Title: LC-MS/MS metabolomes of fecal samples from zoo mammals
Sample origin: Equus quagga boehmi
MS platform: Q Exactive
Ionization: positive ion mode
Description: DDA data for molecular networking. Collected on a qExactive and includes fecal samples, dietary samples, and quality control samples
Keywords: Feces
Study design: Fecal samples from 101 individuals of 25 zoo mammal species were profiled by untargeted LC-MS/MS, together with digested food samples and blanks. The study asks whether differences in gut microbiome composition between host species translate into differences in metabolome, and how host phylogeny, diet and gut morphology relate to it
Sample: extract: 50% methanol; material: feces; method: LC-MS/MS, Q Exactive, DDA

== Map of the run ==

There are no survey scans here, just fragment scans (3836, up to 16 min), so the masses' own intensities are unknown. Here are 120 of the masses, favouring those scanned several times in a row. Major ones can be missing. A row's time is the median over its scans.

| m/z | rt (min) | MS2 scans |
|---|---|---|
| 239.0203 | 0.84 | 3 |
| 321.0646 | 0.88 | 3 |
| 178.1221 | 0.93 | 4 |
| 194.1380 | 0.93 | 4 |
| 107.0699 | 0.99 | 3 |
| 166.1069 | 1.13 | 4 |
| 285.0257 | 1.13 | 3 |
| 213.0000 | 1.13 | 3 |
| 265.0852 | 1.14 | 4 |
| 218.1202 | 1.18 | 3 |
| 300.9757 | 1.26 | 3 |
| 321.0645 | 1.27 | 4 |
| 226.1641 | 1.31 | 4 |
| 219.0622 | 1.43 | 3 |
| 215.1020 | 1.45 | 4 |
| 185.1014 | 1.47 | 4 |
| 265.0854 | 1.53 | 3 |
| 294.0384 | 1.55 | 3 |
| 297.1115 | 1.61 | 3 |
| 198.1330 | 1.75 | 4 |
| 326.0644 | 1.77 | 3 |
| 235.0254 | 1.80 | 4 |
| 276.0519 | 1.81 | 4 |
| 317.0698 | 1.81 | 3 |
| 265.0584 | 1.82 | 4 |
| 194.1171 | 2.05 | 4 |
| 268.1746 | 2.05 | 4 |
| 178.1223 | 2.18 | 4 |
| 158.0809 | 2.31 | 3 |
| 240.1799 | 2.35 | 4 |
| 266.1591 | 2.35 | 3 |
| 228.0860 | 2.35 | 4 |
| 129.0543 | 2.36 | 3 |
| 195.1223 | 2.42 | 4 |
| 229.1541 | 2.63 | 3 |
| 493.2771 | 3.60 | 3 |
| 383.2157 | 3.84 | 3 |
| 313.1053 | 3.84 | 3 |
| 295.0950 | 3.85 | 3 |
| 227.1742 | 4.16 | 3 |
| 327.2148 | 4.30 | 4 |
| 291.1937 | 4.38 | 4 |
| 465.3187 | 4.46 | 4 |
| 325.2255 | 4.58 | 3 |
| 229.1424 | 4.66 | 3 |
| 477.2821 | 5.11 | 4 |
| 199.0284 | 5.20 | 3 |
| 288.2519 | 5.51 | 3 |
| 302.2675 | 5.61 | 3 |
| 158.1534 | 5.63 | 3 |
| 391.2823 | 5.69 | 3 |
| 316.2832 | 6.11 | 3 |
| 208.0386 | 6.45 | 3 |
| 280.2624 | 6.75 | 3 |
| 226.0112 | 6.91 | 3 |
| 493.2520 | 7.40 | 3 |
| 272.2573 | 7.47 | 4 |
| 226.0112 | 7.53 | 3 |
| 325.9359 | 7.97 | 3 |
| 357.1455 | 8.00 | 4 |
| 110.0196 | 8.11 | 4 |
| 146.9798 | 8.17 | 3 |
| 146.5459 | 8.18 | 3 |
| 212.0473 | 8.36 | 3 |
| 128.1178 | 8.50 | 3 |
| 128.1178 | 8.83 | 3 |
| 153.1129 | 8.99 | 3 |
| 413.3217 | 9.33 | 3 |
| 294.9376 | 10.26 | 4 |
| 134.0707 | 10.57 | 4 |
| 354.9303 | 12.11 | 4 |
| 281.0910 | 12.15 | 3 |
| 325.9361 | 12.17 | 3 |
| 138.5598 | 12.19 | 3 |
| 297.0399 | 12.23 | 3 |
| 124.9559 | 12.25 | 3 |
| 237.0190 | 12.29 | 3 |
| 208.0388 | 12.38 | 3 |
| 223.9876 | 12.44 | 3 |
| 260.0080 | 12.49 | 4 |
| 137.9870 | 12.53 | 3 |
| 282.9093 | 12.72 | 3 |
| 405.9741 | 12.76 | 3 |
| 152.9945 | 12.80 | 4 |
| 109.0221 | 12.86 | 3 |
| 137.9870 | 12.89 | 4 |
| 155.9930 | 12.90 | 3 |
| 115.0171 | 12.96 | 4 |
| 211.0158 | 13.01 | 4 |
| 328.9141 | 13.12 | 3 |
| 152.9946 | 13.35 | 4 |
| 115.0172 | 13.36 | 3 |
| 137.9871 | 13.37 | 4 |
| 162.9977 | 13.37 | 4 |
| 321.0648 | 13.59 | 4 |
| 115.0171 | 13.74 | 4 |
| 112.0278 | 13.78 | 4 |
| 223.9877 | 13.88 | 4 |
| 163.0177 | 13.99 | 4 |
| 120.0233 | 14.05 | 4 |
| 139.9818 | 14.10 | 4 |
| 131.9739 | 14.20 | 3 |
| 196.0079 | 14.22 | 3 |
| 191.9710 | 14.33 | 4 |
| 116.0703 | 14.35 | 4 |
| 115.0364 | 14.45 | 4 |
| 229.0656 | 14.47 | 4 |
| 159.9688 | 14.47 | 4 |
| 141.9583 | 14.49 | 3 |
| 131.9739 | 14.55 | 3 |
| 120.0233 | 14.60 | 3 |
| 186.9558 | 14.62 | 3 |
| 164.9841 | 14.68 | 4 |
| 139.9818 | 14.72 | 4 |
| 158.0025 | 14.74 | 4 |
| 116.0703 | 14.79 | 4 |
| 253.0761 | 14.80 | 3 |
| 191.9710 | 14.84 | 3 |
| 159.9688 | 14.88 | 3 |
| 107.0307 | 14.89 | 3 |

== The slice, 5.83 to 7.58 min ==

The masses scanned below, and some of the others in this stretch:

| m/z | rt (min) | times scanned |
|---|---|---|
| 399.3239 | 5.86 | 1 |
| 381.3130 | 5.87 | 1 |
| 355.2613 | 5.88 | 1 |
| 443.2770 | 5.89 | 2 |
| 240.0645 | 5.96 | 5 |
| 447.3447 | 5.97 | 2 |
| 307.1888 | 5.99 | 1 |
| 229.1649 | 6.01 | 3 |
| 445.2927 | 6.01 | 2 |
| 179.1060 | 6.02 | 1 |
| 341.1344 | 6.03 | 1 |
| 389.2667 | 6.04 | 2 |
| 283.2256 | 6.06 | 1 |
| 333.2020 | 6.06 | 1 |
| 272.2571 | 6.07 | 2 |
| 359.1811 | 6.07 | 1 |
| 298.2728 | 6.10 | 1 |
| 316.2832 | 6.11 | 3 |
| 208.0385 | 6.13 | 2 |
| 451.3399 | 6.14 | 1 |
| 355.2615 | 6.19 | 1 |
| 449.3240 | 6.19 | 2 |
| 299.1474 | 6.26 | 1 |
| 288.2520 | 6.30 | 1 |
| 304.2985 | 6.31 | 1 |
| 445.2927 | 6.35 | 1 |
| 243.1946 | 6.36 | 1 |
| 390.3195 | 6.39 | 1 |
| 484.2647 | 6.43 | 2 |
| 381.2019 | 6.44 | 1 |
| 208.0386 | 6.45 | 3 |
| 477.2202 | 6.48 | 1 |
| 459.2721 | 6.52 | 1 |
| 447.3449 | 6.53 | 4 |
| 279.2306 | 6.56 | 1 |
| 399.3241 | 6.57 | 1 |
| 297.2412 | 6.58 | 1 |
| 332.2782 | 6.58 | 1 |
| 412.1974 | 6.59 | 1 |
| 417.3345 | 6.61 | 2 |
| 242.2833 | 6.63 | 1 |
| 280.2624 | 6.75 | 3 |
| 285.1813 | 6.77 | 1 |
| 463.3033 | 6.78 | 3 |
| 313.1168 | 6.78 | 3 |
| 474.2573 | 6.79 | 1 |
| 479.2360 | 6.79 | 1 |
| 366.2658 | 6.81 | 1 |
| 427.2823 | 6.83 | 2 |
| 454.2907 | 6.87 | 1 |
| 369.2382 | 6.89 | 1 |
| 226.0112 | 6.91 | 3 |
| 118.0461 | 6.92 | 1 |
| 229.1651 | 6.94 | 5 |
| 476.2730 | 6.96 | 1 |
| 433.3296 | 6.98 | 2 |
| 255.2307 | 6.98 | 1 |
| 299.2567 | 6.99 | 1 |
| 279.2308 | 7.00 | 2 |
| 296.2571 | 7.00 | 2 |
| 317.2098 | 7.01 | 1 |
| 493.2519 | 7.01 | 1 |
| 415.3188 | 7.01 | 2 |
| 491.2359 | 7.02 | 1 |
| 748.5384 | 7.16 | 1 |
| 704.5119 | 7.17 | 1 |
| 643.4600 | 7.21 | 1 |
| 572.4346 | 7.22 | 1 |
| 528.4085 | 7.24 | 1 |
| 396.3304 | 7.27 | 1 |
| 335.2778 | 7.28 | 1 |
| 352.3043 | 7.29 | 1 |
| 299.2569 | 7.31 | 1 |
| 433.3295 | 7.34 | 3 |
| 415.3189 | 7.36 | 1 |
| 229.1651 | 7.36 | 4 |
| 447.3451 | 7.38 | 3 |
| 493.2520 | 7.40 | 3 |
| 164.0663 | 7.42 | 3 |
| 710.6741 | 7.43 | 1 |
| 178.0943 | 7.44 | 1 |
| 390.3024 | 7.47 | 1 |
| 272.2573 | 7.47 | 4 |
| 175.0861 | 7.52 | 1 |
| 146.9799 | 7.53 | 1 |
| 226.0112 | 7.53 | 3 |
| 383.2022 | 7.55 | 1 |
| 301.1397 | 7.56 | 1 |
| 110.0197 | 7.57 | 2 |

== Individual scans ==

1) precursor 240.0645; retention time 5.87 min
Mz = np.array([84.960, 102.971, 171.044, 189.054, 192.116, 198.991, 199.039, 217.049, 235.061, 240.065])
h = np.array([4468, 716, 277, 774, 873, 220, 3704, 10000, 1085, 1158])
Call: Reads as calcium adduct ion (CaC8H14N3O3+). Estimated probability 0.84.

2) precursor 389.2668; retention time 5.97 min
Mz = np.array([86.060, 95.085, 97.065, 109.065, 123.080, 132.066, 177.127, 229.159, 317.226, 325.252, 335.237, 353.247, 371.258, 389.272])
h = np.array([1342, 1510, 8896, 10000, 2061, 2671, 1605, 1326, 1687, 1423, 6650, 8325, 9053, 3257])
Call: Neutral losses: H2O to 371.258, 2 H2O to 353.247, 3 H2O to 335.237, CH2O2 + H2O to 325.252. [M+H]+ of C24H36O4; a weak lead is 12beta-Hydroxy-3-oxochol-4-en-24-oic Acid, CC(CCC(=O)O)C1CCC2C3CCC4=CC(=O)CCC4(C)C3CC(O)C12C or something close to it. Estimated probability 0.51. Likely class: Steroids and steroid derivatives.
Chance of each structure for C24H36O4 [M+H]+:
12beta-Hydroxy-3-oxochol-4-en-24-oic Acid, CC(CCC(=O)O)C1CCC2C3CCC4=CC(=O)CCC4(C)C3CC(O)C12C, p=0.34
6beta-Hydroxy-3-oxochol-4-en-24-oic Acid, CC(CCC(=O)O)C1CCC2C3CC(O)C4=CC(=O)CCC4(C)C3CCC12C, p=0.05
not listed, p=0.61

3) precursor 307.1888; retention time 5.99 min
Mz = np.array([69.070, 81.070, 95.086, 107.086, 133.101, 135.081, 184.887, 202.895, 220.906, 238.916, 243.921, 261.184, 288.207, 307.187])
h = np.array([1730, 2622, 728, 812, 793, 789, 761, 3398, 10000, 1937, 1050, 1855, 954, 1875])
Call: Neutral losses: CH2O2 to 261.184. Composition C18H27O4+; not identified further. Some main peaks are unassigned, so the spectrum may be mixed.

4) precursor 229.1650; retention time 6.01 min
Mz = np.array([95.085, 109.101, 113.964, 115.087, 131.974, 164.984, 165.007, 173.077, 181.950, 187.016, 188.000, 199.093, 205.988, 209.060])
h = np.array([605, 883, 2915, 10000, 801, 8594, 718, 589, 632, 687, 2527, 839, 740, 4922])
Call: Composition C10H21N4O2+; not identified further. A better scan would help confirm this. Some main peaks are unassigned, so the spectrum may be mixed.

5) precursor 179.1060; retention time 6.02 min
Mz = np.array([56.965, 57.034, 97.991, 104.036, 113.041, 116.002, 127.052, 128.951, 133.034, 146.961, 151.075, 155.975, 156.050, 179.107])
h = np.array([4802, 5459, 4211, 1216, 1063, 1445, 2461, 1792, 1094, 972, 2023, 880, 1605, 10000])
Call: Neutral losses: C2H4 to 151.075. Tentative composition C11H15O2+. The call may need more than this one scan.

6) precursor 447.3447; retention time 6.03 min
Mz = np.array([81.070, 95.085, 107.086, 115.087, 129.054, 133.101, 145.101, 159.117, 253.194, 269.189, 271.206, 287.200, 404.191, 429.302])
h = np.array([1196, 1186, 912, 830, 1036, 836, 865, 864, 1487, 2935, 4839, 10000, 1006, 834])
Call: Tentative composition C28H47O4+. A better scan would help confirm this. Estimated probability 0.81.

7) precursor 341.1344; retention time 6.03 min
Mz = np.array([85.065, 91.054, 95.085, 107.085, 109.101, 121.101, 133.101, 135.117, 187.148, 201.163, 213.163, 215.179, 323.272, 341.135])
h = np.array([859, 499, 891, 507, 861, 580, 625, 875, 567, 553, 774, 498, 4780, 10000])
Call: Fragments with one fitting formula: 133.101 C10H13+, 121.101 C9H13+, 109.101 C8H13+, 95.085 C7H11+, 85.065 C5H9O+.

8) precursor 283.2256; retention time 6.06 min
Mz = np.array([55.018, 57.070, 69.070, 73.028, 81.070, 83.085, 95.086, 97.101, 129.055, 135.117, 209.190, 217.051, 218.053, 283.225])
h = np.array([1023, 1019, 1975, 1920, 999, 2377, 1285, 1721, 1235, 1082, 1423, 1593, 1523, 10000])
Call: A weak lead: MG 14:1, C17H32O4, [M+H-H2O]+. Estimated probability 0.59.

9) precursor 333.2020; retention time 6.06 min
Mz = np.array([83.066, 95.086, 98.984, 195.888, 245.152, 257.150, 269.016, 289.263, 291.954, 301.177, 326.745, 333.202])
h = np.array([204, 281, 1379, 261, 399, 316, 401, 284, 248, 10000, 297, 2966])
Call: Neutral losses: CH4O to 301.177. Tentative composition C18H30NaO4+. Estimated probability 0.54.

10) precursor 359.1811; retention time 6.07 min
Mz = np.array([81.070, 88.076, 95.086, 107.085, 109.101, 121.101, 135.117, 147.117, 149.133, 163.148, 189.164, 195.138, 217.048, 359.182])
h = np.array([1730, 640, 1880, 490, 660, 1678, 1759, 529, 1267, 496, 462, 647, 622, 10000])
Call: Tentative composition C19H28NaO5+. Estimated probability 0.68.

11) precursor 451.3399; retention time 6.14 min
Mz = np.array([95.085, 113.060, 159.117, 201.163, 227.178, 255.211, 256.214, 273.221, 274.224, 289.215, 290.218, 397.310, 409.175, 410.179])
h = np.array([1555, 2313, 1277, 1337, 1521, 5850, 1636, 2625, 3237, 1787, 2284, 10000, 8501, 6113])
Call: Neutral losses: 3 H2O to 397.310. Composition C27H47O5+; not identified further. Some main peaks are unassigned, so the spectrum may be mixed.

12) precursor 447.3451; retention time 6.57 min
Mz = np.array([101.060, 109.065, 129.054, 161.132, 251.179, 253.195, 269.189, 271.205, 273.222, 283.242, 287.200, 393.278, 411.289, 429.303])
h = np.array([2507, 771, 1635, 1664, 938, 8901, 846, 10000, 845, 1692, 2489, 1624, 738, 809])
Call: Composition C28H47O4+; not identified further. A better scan would help confirm this. Estimated probability 0.93.

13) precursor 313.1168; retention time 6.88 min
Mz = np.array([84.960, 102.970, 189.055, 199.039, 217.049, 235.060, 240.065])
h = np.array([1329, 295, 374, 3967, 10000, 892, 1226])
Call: C17H17N2O4+ fits the precursor's mass; [M+H]+ of C17H16N2O4. Structure not assigned.

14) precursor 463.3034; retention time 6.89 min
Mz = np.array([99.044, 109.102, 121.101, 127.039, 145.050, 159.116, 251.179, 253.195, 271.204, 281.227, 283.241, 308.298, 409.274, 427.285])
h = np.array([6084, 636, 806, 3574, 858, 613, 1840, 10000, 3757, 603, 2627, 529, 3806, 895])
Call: Composition C27H43O6+; not identified further. Estimated probability 0.98. Likely class: Steroids and steroid derivatives.

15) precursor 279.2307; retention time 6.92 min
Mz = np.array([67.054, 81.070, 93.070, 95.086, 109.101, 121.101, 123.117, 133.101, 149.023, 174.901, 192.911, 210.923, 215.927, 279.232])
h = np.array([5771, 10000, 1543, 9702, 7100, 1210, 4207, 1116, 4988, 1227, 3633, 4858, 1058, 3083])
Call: Composition C18H31O2+; not identified further. Estimated probability 1.00. Likely class: Fatty Acyls.

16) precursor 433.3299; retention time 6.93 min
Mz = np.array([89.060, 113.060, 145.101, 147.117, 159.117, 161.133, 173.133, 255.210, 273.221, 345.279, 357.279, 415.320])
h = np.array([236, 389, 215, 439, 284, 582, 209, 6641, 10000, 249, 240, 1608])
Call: Composition C27H45O4+; not identified further. Estimated probability 1.00.

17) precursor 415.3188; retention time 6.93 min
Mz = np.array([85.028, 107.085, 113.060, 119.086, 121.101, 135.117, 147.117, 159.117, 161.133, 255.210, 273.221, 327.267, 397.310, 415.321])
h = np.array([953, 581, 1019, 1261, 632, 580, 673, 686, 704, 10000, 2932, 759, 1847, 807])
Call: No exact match. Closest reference: Tigogenin, CC1CCC2(OC1)OC1CC3C4CCC5CC(O)CCC5(C)C4CCC3(C)C1C2C ([M+H-H2O]+ 399.3258), shifted by +15.9949 (+O). Ion formula C27H43O3+. The link is tentative.

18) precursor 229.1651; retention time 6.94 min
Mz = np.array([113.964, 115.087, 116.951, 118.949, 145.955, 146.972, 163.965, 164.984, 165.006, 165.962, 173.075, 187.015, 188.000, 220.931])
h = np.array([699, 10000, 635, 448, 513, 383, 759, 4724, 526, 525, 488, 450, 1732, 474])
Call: Composition C10H21N4O2+; not identified further. Estimated probability 0.99.

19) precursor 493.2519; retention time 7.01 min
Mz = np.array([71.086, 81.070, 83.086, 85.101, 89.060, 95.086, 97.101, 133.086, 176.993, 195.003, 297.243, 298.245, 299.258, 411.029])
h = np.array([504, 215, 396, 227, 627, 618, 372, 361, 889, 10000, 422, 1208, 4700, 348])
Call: Probably LPG 15:0, C21H43O9P, as [M+Na]+. Estimated probability 0.90.

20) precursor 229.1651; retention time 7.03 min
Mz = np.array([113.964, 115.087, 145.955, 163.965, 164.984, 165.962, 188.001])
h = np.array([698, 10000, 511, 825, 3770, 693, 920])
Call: Composition C10H21N4O2+; not identified further. Estimated probability 0.99.

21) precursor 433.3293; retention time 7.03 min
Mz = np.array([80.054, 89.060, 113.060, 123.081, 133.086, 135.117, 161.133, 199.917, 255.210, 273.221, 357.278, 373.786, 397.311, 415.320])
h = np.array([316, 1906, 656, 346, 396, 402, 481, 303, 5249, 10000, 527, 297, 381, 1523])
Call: Composition C27H45O4+; not identified further. Estimated probability 1.00.

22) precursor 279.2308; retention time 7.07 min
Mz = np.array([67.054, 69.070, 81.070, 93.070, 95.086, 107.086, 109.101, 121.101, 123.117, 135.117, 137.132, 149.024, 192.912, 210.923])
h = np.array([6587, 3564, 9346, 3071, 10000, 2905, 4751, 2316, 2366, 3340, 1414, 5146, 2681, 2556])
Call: Composition C18H31O2+; not identified further. Estimated probability 1.00. Likely class: Fatty Acyls.

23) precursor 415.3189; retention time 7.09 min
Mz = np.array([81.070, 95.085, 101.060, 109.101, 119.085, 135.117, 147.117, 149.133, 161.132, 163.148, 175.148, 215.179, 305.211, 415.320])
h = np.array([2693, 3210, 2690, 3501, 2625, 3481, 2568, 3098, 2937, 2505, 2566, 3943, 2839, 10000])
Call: Composition C27H43O3+; not identified further. Estimated probability 1.00. Likely class: Steroids and steroid derivatives.

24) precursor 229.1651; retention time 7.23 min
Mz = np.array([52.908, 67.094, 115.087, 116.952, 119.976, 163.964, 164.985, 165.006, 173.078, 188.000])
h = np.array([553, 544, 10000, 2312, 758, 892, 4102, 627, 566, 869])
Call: Composition C10H21N4O2+; not identified further. Estimated probability 0.99.

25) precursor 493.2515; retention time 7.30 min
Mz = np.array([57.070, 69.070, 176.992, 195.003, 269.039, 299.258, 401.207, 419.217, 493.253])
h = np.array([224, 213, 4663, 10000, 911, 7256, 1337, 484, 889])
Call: [M+Na]+ of LPG 15:0, C21H43O9P. Estimated probability 0.94.

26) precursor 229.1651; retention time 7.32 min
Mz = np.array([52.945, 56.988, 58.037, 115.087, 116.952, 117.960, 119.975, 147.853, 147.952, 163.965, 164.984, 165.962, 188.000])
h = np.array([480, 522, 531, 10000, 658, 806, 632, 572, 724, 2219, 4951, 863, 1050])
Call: Composition C10H21N4O2+; not identified further. Estimated probability 0.99.

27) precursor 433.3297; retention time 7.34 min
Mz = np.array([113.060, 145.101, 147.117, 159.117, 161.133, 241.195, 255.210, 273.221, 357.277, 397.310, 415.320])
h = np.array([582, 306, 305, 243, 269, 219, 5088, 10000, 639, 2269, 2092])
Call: Composition C27H45O4+; not identified further. Estimated probability 1.00.

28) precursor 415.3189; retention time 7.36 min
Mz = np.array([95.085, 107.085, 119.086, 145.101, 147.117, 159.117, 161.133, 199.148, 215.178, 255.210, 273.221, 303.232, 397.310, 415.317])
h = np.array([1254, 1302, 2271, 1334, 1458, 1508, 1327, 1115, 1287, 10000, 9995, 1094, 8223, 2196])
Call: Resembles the [M+H-2H2O]+ spectrum of 6a,12a-Dihydroxylithocholic acid (CC(CCC(=O)O)C1CCC2C3CC(O)C4CC(O)CCC4(C)C3CC(O)C12C, m/z 373.2737); the precursor differs by +C3H6. That gives C27H43O3+. The link is tentative.

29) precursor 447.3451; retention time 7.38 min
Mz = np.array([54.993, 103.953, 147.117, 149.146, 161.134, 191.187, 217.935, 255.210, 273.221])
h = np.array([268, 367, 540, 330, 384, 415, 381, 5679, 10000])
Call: Likely formula C28H46O4 ([M+H]+, ion C28H47O4+). Estimated probability 0.98.
Chance of each structure for C28H46O4 [M+H]+:
CC1C2C(CC3C4CCC5CC(O)CCC5(C)C4CCC32C)OC12CCC(C)(CO)CO2 (in silico), p=0.14
COC1CCC2(C)C(CCC3C2CCC2(C)C3CC3OC4(OCC(C)CC4O)C(C)C32)C1, p=0.07
COCC1C2C(CC3C4CC(O)C5CCCCC5(C)C4CCC32C)OC12CCC(C)CO2, p=0.05
COCC1C2C(CC3C4CCC5(O)CCCCC5(C)C4CCC32C)OC12CCC(C)CO2, p=0.03
not listed, p=0.71

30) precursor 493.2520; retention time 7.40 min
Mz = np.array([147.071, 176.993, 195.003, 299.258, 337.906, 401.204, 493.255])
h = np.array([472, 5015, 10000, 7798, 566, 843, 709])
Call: [M+Na]+ of LPG 15:0, C21H43O9P. Estimated probability 0.93.

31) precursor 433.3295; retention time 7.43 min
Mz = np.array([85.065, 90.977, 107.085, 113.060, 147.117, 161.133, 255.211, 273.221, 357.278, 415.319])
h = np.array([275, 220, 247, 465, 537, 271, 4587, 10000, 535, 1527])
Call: Composition C27H45O4+; not identified further. Estimated probability 1.00.

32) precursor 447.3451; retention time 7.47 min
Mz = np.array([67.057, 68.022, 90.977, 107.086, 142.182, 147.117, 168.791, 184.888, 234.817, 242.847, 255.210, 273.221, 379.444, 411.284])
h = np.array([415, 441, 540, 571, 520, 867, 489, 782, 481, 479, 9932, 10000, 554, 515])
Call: Likely formula C28H46O4 ([M+H]+, ion C28H47O4+). Estimated probability 0.95.
Chance of each structure for C28H46O4 [M+H]+:
CC1C2C(CC3C4CCC5CC(O)CCC5(C)C4CCC32C)OC12CCC(C)(CO)CO2 (in silico), p=0.14
COC1CCC2(C)C(CCC3C2CCC2(C)C3CC3OC4(OCC(C)CC4O)C(C)C32)C1, p=0.07
COCC1C2C(CC3C4CC(O)C5CCCCC5(C)C4CCC32C)OC12CCC(C)CO2, p=0.05
COCC1C2C(CC3C4CCC5(O)CCCCC5(C)C4CCC32C)OC12CCC(C)CO2, p=0.03
not listed, p=0.71

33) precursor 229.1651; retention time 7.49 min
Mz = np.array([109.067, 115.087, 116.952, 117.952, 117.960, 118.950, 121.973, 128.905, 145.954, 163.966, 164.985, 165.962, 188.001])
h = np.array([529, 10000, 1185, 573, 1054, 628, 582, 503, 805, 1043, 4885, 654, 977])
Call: Composition C10H21N4O2+; not identified further. Estimated probability 0.99.

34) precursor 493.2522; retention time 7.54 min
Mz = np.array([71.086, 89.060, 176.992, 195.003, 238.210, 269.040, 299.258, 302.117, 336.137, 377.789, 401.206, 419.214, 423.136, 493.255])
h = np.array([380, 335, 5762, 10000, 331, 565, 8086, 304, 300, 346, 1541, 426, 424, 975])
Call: [M+Na]+ of LPG 15:0, C21H43O9P. Estimated probability 0.93.

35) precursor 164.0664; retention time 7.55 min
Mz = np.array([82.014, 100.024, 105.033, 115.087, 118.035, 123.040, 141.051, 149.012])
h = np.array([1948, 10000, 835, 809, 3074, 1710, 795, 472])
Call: Reads as magnesium adduct ion (MgC6H10N3O+). Estimated probability 0.56.

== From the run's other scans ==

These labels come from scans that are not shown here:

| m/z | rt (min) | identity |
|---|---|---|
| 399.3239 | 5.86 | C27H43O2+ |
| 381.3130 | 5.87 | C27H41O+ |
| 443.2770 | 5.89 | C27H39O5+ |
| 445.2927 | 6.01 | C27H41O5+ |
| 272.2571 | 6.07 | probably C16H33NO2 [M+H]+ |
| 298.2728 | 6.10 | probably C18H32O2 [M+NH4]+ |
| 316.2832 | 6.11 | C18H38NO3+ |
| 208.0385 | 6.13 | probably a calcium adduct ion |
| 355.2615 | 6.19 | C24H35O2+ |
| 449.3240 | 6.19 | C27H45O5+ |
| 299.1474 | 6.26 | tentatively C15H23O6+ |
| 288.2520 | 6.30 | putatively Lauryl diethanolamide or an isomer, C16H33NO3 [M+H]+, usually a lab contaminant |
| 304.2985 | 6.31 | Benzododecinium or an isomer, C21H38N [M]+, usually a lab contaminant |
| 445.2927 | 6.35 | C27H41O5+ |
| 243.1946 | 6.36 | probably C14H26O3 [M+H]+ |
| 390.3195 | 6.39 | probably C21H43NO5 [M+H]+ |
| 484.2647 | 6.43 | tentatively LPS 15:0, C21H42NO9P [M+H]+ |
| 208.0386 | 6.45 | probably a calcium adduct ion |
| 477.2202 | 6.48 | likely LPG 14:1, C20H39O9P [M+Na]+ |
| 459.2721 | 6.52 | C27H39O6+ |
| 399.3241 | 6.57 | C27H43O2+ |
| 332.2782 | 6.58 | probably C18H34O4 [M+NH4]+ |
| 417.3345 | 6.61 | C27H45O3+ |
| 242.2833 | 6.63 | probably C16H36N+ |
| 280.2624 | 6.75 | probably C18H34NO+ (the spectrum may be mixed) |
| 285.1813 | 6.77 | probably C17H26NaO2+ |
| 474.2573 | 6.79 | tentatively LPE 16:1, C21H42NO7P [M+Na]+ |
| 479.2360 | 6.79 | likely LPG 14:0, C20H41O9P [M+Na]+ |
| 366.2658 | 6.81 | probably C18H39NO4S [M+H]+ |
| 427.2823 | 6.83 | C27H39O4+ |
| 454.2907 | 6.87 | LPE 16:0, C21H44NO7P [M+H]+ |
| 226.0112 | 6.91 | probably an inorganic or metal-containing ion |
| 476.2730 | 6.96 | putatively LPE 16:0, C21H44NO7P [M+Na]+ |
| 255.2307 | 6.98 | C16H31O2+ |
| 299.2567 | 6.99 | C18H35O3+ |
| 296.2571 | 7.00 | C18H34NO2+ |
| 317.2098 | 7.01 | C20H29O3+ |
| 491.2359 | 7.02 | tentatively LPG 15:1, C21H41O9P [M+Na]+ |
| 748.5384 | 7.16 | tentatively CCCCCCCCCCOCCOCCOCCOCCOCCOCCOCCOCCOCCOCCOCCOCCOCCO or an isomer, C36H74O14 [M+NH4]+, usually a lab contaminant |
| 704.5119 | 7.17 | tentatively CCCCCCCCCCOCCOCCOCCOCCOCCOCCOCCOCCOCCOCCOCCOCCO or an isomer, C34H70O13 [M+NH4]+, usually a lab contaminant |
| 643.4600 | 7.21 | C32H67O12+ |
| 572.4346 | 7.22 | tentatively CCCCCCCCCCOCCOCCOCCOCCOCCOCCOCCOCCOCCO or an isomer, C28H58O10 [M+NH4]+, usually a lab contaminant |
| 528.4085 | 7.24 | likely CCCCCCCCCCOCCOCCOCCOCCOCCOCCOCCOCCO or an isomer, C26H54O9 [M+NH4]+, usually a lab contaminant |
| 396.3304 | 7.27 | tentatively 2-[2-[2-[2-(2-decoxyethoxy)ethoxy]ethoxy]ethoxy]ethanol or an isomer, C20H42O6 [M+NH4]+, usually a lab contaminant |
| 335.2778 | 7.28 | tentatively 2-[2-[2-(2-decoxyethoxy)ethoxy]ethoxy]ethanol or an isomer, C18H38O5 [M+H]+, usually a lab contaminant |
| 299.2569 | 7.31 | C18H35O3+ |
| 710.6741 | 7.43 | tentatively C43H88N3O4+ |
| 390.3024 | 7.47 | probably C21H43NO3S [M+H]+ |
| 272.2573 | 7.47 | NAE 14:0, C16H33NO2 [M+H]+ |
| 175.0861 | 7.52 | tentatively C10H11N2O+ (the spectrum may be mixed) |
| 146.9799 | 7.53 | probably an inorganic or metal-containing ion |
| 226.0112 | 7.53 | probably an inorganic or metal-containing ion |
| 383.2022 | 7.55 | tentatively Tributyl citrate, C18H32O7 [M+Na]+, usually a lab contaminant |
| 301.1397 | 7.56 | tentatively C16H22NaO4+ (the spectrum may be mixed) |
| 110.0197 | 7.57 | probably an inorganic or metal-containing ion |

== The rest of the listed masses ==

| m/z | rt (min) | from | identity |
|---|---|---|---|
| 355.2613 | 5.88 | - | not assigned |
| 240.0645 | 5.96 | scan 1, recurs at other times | probably a calcium adduct ion (perhaps background, or a peak's tail) |
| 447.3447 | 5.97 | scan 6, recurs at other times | tentatively C28H47O4+ (perhaps background, or a peak's tail) |
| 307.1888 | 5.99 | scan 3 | probably C18H27O4+ (the spectrum may be mixed) |
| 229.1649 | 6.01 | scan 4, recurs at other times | probably C10H21N4O2+ (the spectrum may be mixed) (perhaps background, or a peak's tail) |
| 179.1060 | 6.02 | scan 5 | tentatively C11H15O2+ |
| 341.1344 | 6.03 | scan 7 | not assigned |
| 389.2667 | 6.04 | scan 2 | tentatively 12beta-Hydroxy-3-oxochol-4-en-24-oic Acid or an isomer, C24H36O4 [M+H]+ |
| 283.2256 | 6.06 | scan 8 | tentatively MG 14:1, C17H32O4 [M+H-H2O]+ |
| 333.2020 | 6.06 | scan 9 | tentatively C18H30NaO4+ |
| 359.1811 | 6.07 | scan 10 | tentatively C19H28NaO5+ |
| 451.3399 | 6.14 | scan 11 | probably C27H47O5+ (the spectrum may be mixed) |
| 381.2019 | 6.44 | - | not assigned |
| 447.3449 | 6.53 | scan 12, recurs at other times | probably C28H47O4+ (perhaps background, or a peak's tail) |
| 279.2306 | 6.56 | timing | probably [M+H-2H2O]+ of the molecule that gives 332.2782 (C18H34O4) |
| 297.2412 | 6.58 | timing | probably [M+H-H2O]+ of the molecule that gives 332.2782 (C18H34O4) |
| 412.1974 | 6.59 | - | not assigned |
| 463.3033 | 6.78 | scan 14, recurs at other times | C27H43O6+ (perhaps background, or a peak's tail) |
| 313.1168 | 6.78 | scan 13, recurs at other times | probably C17H16N2O4 [M+H]+ (perhaps background, or a peak's tail) |
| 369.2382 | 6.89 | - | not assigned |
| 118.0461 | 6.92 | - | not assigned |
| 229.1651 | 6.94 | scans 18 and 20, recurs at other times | C10H21N4O2+ (perhaps background, or a peak's tail) |
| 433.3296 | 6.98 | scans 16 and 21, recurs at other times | C27H45O4+ (perhaps background, or a peak's tail) |
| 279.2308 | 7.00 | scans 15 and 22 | C18H31O2+ |
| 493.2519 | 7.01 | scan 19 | likely LPG 15:0, C21H43O9P [M+Na]+ |
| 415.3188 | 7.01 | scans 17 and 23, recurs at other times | C27H43O3+ (perhaps background, or a peak's tail) |
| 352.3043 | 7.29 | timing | probably [M+NH4]+ of the molecule that gives 335.2778 (C18H38O5), usually a lab contaminant |
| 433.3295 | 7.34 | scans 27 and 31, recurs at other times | C27H45O4+ (perhaps background, or a peak's tail) |
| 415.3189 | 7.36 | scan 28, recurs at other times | C27H43O3+ (perhaps background, or a peak's tail) |
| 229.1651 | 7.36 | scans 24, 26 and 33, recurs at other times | C10H21N4O2+ (perhaps background, or a peak's tail) |
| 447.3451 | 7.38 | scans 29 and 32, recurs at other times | probably C28H46O4 [M+H]+ (perhaps background, or a peak's tail) |
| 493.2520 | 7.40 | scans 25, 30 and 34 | LPG 15:0, C21H43O9P [M+Na]+ |
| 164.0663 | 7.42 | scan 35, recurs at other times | probably a magnesium adduct ion (perhaps background, or a peak's tail) |
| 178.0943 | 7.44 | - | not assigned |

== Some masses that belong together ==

- At 6.58 min, 3 masses probably come from one molecule, C18H34O4: 332.2782 [M+NH4]+, 297.2412 [M+H-H2O]+ and 279.2306 [M+H-2H2O]+.
- At 7.28 min, 2 masses probably come from one molecule, tentatively 2-[2-[2-(2-decoxyethoxy)ethoxy]ethoxy]ethanol or an isomer (C18H38O5), usually a lab contaminant: 335.2778 [M+H]+ and 352.3043 [M+NH4]+.